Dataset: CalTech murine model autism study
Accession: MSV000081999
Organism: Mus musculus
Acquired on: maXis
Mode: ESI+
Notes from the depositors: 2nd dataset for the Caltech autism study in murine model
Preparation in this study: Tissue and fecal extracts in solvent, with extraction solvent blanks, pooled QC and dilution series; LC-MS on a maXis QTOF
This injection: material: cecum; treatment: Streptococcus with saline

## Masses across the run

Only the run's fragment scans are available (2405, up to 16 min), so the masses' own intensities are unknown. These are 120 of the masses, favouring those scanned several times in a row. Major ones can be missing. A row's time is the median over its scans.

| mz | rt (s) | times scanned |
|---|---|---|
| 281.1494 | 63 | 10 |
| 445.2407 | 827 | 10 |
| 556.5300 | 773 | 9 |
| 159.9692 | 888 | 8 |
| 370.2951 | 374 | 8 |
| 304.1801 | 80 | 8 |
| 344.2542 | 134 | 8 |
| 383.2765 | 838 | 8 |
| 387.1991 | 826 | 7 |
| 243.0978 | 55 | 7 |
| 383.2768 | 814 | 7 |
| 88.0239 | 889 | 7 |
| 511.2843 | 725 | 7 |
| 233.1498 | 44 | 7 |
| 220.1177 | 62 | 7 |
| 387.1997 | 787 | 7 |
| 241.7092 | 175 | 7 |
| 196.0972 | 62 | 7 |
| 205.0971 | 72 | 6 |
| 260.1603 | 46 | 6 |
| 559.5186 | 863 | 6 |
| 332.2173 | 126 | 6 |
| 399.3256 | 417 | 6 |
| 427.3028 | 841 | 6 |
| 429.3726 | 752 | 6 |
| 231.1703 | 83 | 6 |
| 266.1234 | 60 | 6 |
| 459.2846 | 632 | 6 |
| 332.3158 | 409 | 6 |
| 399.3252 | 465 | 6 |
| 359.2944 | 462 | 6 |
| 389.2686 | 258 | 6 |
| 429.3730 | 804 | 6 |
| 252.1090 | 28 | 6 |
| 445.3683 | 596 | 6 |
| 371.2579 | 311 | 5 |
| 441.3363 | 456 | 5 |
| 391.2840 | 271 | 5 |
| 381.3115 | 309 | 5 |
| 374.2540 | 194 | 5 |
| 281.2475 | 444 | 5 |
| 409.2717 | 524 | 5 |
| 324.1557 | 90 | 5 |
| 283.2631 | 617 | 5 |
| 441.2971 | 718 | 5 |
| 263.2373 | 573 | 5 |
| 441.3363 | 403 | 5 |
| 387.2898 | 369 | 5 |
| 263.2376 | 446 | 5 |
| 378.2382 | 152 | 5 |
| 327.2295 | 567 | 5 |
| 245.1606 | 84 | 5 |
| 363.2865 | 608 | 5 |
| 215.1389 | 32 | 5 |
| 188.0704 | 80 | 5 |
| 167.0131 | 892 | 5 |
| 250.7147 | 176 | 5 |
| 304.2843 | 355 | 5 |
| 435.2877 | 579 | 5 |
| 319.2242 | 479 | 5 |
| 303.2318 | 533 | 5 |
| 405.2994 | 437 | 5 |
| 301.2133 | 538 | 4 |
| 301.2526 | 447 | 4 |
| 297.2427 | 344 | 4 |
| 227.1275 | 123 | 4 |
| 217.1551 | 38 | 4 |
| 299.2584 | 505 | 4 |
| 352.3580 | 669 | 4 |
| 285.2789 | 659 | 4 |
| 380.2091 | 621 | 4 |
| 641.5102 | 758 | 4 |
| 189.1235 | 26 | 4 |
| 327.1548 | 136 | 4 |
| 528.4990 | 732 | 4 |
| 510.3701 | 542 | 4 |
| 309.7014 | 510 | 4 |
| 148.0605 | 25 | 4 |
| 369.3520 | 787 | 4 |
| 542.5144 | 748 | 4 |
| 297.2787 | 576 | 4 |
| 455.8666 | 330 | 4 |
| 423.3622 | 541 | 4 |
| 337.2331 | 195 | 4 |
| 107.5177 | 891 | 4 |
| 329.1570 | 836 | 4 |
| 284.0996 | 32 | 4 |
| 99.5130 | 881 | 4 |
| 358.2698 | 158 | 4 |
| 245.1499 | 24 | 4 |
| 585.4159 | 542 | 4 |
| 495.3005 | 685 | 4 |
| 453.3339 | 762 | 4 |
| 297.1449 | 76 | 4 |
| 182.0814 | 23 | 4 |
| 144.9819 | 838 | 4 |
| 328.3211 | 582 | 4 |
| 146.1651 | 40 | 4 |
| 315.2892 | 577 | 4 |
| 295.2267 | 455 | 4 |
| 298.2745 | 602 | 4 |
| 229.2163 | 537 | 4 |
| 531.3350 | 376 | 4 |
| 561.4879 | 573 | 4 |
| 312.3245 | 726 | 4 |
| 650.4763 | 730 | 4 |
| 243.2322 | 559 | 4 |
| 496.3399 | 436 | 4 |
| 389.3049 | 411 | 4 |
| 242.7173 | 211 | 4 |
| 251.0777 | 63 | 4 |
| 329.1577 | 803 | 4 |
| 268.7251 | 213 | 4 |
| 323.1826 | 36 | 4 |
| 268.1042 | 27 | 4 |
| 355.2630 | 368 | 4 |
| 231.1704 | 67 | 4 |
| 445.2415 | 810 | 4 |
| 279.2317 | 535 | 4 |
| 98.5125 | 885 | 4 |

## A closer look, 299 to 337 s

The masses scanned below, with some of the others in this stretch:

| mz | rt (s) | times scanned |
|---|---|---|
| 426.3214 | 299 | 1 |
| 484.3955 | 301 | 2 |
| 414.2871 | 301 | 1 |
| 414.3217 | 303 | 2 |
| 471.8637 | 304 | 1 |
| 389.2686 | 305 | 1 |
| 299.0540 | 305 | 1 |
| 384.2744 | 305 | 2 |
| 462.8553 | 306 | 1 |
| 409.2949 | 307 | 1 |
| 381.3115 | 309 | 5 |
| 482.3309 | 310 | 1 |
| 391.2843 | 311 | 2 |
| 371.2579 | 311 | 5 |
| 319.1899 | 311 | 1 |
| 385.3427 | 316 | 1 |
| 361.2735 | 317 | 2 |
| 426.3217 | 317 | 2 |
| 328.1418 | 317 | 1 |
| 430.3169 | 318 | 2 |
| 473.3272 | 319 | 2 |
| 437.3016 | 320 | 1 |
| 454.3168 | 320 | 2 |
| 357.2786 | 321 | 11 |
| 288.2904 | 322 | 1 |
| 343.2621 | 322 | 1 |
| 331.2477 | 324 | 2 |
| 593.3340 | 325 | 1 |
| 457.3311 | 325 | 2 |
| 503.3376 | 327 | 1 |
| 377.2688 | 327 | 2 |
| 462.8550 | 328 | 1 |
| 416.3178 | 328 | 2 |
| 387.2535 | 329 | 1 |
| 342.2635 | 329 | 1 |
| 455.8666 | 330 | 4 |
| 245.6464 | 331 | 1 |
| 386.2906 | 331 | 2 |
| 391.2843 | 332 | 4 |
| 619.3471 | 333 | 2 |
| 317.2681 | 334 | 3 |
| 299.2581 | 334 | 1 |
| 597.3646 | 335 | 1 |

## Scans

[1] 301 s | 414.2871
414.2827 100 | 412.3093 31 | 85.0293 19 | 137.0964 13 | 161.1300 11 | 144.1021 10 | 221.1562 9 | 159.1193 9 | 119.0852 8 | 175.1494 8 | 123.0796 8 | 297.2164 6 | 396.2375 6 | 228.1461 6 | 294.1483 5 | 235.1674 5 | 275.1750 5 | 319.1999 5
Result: Fragments are those of a acylcarnitine. Mass fits CAR 15:2;O2, C22H39NO6, as [M+H]+.
Peak formulas, by exact mass:
- 85.0293 = C4H5O2+
- 119.0852 = C9H11+
- 123.0796 = C8H11O+
- 137.0964 = C9H13O+
- 144.1021 = C7H14NO2+
- 414.2827 = C22H40NO6+ (precursor)

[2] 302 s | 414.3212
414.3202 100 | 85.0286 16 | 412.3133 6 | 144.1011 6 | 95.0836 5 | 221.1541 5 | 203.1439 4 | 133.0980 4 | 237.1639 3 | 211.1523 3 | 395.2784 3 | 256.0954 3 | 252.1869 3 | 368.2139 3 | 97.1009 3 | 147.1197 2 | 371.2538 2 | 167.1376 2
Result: acylcarnitine; CAR 16:1;O; C23H43NO5; [M+H]+.
Peak formulas, by exact mass:
- 85.0286 = C4H5O2+
- 97.1009 = C7H13+
- 144.1011 = C7H14NO2+
- 203.1439 = C14H19O+
- 221.1541 = C14H21O2+
- 414.3202 = C23H44NO5+ (precursor)

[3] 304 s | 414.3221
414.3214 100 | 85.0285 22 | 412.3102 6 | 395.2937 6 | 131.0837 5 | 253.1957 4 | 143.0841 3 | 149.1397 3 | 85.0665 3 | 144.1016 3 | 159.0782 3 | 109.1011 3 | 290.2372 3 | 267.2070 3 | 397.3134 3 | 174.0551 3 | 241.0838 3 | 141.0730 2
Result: [M+H]+ of CAR 16:1;O, C23H43NO5 (rule-based lipid annotation).
Peak formulas, by exact mass:
- 85.0285 = C4H5O2+
- 109.1011 = C8H13+
- 144.1016 = C7H14NO2+
- 414.3214 = C23H44NO5+ (precursor)

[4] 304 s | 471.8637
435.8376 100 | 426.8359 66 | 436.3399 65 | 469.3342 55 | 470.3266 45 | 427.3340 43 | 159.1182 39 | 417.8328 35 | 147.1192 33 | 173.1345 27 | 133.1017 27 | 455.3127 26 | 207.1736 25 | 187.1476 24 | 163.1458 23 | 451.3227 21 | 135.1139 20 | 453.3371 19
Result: Neutral losses: 3 H2O to 417.8328. Fragments with one fitting formula: 133.1017 C10H13+.

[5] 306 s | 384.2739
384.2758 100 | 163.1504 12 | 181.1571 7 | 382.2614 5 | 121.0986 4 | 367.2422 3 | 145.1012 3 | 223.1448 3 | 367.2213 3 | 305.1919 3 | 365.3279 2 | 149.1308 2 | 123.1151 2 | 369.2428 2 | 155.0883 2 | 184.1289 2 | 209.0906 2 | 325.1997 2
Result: Ion formula probably C21H38NO5+.

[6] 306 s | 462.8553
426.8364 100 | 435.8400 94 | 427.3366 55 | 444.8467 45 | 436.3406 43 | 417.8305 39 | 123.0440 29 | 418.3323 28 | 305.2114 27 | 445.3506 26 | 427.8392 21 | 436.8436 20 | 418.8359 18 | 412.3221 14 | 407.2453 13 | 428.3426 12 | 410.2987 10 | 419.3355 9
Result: Neutral losses: H2O to 444.8467, 2 H2O to 426.8364.

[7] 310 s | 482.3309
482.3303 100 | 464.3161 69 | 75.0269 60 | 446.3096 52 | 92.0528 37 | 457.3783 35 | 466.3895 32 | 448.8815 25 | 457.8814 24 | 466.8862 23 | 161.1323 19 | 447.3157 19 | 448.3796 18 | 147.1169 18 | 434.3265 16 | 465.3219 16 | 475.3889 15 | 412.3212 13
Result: Ion formula probably C27H48NO4S+. This scan alone may not settle the call.

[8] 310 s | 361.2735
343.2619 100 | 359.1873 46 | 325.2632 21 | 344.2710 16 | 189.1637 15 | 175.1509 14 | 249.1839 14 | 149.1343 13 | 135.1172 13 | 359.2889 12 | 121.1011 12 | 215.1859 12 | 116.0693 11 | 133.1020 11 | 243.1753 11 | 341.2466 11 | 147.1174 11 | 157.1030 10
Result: Ion formula C23H37O3+; adduct and structure open. Confidence 0.99.
Peak formulas, by exact mass:
- 121.1011 = C9H13+
- 133.1020 = C10H13+
- 135.1172 = C10H15+
- 147.1174 = C11H15+
- 189.1637 = C14H21+
- 243.1753 = C17H23O+
- 249.1839 = C16H25O2+
- 343.2619 = C23H35O2+ (H2O lost)
- 344.2710 = C23H36O2+•

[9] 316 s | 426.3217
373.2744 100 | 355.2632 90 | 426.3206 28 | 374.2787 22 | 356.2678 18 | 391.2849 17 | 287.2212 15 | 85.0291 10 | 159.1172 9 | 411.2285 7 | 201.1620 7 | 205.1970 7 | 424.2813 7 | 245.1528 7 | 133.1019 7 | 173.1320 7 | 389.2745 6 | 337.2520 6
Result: Ion formula C24H44NO5+; adduct and structure open. Confidence 1.00. Class: Steroids and steroid derivatives.
Peak formulas, by exact mass:
- 85.0291 = C4H5O2+
- 133.1019 = C10H13+
- 159.1172 = C12H15+
- 173.1320 = C13H17+
- 287.2212 = C16H31O4+
- 337.2520 = C24H33O+
- 355.2632 = C24H35O2+
- 373.2744 = C24H37O3+ (2 H2O + NH3 lost)
- 391.2849 = C24H39O4+ (H2O + NH3 lost)
- 426.3206 = C24H44NO5+ (precursor)

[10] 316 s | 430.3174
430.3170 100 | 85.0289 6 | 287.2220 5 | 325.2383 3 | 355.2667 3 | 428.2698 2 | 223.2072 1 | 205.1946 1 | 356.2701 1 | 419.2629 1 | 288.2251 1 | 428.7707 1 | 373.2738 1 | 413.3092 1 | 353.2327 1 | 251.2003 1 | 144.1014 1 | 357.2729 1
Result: acylcarnitine; CAR 16:1;O2; C23H43NO6; [M+H]+.
Peak formulas, by exact mass:
- 85.0289 = C4H5O2+
- 144.1014 = C7H14NO2+
- 205.1946 = C15H25+
- 251.2003 = C16H27O2+
- 287.2220 = C16H31O4+
- 325.2383 = C19H33O4+
- 353.2327 = C20H33O5+
- 430.3170 = C23H44NO6+ (precursor)

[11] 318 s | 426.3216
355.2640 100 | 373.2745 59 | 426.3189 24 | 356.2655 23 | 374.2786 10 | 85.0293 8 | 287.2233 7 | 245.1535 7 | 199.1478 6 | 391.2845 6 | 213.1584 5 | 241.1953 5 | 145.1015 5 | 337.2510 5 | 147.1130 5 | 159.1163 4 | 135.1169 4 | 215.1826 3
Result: [M+NH4]+ of C24H40O5: cholic acid, CC(CCC(=O)O)C1CCC2C3C(O)CC4CC(O)CCC4(C)C3CC(O)C12C, or an isomer much like it. Confidence 0.96. Class: Steroids and steroid derivatives.
Peak formulas, by exact mass:
- 85.0293 = C4H5O2+
- 145.1015 = C11H13+
- 159.1163 = C12H15+
- 199.1478 = C15H19+
- 287.2233 = C16H31O4+
- 355.2640 = C24H35O2+
- 373.2745 = C24H37O3+ (2 H2O + NH3 lost)
- 391.2845 = C24H39O4+ (H2O + NH3 lost)
- 426.3189 = C24H44NO5+ (precursor)
Candidates for C24H40O5 [M+NH4]+, with the chance of each:
- cholic acid, CC(CCC(=O)O)C1CCC2C3C(O)CC4CC(O)CCC4(C)C3CC(O)C12C: 44%
- Muricholic acid, CC(CCC(=O)O)C1CCC2C3C(O)C(O)C4CC(O)CCC4(C)C3CCC12C: 10%
- CC(CCC(=O)O)C1C(O)CC2C3C(O)CC4CCCCC4(C)C3CC(O)C21C: 7%
- CC(CCC(=O)O)C1CC(O)C2C3CCC4CC(O)CCC4(C)C3C(O)CC12C: 5%
- 1,3,12-Trihydroxycholan-24-oic acid, CC(CCC(=O)O)C1CCC2C3CCC4CC(O)CC(O)C4(C)C3CC(O)C12C: 4%
- other: 30%

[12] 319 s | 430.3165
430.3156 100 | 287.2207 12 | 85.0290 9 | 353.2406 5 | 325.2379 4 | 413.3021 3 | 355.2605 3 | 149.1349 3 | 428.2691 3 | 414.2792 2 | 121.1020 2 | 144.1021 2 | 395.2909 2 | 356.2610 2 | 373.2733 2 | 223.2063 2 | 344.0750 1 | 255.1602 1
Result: Level 3: CAR 16:1;O2 | C23H43NO6 | [M+H]+.
Peak formulas, by exact mass:
- 85.0290 = C4H5O2+
- 121.1020 = C9H13+
- 144.1021 = C7H14NO2+
- 223.2063 = C15H27O+
- 255.1602 = C14H23O4+
- 287.2207 = C16H31O4+
- 325.2379 = C19H33O4+
- 430.3156 = C23H44NO6+ (precursor)

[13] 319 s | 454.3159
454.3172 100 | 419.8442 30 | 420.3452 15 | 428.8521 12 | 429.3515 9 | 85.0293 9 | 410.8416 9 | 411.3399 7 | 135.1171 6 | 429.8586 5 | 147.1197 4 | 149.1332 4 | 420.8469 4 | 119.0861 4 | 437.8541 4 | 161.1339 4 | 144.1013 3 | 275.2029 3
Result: Fragments with one fitting formula: 149.1332 C11H17+, 135.1171 C10H15+, 119.0861 C9H11+.

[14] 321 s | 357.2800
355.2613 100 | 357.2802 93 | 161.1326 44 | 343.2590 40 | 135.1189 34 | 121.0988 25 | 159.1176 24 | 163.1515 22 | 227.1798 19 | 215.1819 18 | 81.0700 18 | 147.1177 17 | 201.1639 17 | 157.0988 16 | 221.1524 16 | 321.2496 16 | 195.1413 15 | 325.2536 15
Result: Ion formula C24H37O2+; adduct and structure open. This scan alone may not settle the call.

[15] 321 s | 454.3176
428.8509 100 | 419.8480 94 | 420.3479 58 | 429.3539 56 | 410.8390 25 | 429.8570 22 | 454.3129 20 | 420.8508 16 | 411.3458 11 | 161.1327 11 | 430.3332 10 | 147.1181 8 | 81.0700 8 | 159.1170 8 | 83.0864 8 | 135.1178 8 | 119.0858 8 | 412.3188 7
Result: Fragments with one fitting formula: 161.1327 C12H17+, 159.1170 C12H15+, 119.0858 C9H11+, 81.0700 C6H9+.

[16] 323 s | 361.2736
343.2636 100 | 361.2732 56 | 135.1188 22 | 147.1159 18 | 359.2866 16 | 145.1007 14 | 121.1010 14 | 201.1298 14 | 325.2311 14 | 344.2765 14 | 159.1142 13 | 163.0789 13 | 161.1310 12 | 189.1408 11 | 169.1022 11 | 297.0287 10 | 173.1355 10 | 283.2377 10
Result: Ion formula C23H37O3+; adduct and structure open.

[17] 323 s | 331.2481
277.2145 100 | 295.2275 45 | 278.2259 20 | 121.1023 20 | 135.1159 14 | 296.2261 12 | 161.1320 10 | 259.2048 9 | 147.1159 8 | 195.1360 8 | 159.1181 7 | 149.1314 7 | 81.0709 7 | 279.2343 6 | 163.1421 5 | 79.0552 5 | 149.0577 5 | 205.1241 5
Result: Ion formula C18H35O5+; adduct and structure open. This scan alone may not settle the call.

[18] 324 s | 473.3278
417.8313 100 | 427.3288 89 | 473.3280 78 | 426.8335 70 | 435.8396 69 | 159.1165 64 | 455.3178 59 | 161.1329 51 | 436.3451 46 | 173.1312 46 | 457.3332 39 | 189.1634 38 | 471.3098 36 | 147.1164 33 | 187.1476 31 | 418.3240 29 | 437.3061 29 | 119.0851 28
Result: Ion formula probably C29H45O5+. This scan alone may not settle the call.

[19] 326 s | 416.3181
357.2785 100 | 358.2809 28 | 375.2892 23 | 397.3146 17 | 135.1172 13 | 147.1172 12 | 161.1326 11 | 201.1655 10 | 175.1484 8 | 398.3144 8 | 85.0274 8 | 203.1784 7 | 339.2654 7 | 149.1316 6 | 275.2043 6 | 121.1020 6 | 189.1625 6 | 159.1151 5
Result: Ion formula probably C26H42NO3+. Confidence 0.83. Class: Steroids and steroid derivatives. This scan alone may not settle the call.
Peak formulas, by exact mass:
- 121.1020 = C9H13+
- 135.1172 = C10H15+
- 147.1172 = C11H15+
- 161.1326 = C12H17+
- 175.1484 = C13H19+
- 357.2785 = C24H37O2+ (C2H5NO lost)
- 375.2892 = C24H39O3+ (C2H3N lost)

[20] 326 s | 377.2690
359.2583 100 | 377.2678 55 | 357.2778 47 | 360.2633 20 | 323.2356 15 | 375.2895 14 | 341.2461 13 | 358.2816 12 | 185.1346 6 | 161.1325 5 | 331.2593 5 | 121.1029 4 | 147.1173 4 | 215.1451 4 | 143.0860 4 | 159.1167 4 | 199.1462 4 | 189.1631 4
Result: Ion formula probably C23H37O4+. Confidence 0.65.
Peak formulas, by exact mass:
- 147.1173 = C11H15+
- 161.1325 = C12H17+
- 341.2461 = C23H33O2+ (2 H2O lost)
- 359.2583 = C23H35O3+ (H2O lost)
- 377.2678 = C23H37O4+ (precursor)

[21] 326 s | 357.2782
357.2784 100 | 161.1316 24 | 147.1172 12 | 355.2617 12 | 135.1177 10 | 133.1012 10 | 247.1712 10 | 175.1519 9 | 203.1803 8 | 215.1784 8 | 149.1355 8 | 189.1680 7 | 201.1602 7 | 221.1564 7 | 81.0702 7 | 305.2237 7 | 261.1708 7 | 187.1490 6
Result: Ion formula C24H37O2+; adduct and structure open.

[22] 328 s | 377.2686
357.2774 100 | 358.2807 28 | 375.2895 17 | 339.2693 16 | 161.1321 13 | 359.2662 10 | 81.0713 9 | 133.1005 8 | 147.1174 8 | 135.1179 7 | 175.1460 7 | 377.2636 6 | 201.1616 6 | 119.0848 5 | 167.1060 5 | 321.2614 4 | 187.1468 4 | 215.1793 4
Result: Ion formula probably C23H37O4+. Some main peaks are unassigned, so the spectrum may be mixed.

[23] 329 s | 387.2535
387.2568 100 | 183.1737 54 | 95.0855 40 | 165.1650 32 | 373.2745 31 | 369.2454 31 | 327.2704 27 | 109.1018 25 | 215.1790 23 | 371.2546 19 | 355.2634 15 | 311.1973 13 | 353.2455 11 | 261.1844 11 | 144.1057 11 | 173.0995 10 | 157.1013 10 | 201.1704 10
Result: Ion formula probably C24H35O4+.

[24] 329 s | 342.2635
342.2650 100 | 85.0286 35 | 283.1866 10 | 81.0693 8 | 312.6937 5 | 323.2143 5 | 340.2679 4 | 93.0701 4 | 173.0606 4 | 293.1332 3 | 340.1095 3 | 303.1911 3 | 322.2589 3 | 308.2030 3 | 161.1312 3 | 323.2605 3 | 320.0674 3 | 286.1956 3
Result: Ion formula C19H36NO4+; adduct and structure open. Confidence 0.91. Class: Fatty Acyls.
Peak formulas, by exact mass:
- 81.0693 = C6H9+
- 85.0286 = C4H5O2+
- 93.0701 = C7H9+
- 342.2650 = C19H36NO4+ (precursor)

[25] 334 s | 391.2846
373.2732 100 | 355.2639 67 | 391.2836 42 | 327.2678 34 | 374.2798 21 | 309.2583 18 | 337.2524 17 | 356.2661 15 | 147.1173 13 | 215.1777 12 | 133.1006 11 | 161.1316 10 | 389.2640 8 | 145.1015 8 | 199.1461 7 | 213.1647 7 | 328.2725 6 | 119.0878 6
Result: C24H38O4, [M+H]+: 12-Ketolithocholic acid or an isomer (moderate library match). CC(CCC(=O)O)C1CCC2C3CCC4CC(O)CCC4(C)C3CC(=O)C12C. Compound class: Steroids and steroid derivatives.
Peak formulas, by exact mass:
- 133.1006 = C10H13+
- 145.1015 = C11H13+
- 147.1173 = C11H15+
- 213.1647 = C16H21+
- 309.2583 = C23H33+
- 327.2678 = C23H35O+ (CH2O2 + H2O lost)
- 337.2524 = C24H33O+ (3 H2O lost)
- 355.2639 = C24H35O2+ (2 H2O lost)
- 373.2732 = C24H37O3+ (H2O lost)
- 391.2836 = C24H39O4+ (precursor)

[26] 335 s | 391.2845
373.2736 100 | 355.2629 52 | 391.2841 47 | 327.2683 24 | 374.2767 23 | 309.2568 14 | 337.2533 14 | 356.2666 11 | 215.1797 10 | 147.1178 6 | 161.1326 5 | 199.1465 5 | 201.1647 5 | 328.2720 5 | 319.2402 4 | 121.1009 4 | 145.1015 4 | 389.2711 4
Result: Formula C24H38O4, ion [M+H]+. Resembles 12-Ketolithocholic acid (CC(CCC(=O)O)C1CCC2C3CCC4CC(O)CCC4(C)C3CC(=O)C12C) but not peak for peak; possibly an isomer. Ambiguous: 3a,7k-chenodeoxy-cholic-acid (CC(CCC(=O)O)C1CCC2C3C(=O)CC4CC(O)CCC4(C)C3CCC12C) fits too. Belongs to Steroids and steroid derivatives.
Peak formulas, by exact mass:
- 121.1009 = C9H13+
- 145.1015 = C11H13+
- 147.1178 = C11H15+
- 161.1326 = C12H17+
- 201.1647 = C15H21+
- 215.1797 = C16H23+
- 309.2568 = C23H33+
- 327.2683 = C23H35O+ (CH2O2 + H2O lost)
- 337.2533 = C24H33O+ (3 H2O lost)
- 355.2629 = C24H35O2+ (2 H2O lost)
- 373.2736 = C24H37O3+ (H2O lost)
- 391.2841 = C24H39O4+ (precursor)

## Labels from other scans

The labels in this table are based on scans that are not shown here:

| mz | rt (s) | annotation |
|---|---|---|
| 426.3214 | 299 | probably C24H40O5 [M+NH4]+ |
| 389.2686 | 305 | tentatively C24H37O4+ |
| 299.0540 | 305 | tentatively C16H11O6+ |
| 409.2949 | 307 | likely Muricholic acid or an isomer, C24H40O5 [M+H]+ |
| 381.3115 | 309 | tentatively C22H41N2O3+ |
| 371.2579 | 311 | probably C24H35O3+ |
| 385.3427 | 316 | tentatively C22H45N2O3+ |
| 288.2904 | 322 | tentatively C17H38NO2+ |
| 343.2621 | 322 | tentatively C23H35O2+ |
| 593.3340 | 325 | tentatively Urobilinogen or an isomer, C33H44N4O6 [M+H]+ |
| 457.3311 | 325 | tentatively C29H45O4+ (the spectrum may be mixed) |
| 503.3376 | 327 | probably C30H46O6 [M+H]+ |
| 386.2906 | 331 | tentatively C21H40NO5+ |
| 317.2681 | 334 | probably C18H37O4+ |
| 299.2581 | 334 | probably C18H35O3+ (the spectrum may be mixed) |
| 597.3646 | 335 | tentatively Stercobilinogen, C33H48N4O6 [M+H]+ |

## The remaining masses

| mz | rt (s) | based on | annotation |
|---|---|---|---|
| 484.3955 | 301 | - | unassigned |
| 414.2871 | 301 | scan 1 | CAR 15:2;O2, C22H39NO6 [M+H]+ |
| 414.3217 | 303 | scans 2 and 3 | CAR 16:1;O, C23H43NO5 [M+H]+ |
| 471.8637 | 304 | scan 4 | unassigned |
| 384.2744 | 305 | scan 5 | tentatively C21H38NO5+ |
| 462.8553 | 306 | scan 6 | unassigned |
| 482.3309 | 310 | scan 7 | tentatively C27H48NO4S+ |
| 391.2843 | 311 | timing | probably [M+H-H2O]+ of the molecule that gives 409.2949 (likely Muricholic acid or an isomer) |
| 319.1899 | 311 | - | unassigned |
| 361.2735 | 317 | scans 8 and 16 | C23H37O3+ |
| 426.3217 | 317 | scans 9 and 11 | cholic acid or an isomer, C24H40O5 [M+NH4]+ |
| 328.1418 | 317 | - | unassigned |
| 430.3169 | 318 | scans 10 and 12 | CAR 16:1;O2, C23H43NO6 [M+H]+ |
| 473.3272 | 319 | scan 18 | tentatively C29H45O5+ |
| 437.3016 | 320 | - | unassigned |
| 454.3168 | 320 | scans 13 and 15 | unassigned |
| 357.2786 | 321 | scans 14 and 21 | probably C24H37O2+ |
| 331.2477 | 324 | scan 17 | probably C18H35O5+ |
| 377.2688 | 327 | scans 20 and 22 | tentatively C23H37O4+ |
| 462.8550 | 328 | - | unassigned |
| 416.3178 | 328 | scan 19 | tentatively C26H42NO3+ |
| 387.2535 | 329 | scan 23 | tentatively C24H35O4+ |
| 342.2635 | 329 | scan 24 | C19H36NO4+ |
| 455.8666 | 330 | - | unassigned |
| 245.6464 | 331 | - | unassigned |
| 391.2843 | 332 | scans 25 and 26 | tentatively 12-Ketolithocholic acid or an isomer, C24H38O4 [M+H]+ |
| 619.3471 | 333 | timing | probably [M+Na]+ of the molecule that gives 597.3646 (tentatively Stercobilinogen) |

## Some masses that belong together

- At 307 s, 2 masses probably come from one molecule, likely Muricholic acid or an isomer (C24H40O5): 409.2949 [M+H]+ and 391.2843 [M+H-H2O]+.
- At 335 s, 2 masses probably come from one molecule, tentatively Stercobilinogen (C33H48N4O6): 597.3646 [M+H]+ and 619.3471 [M+Na]+.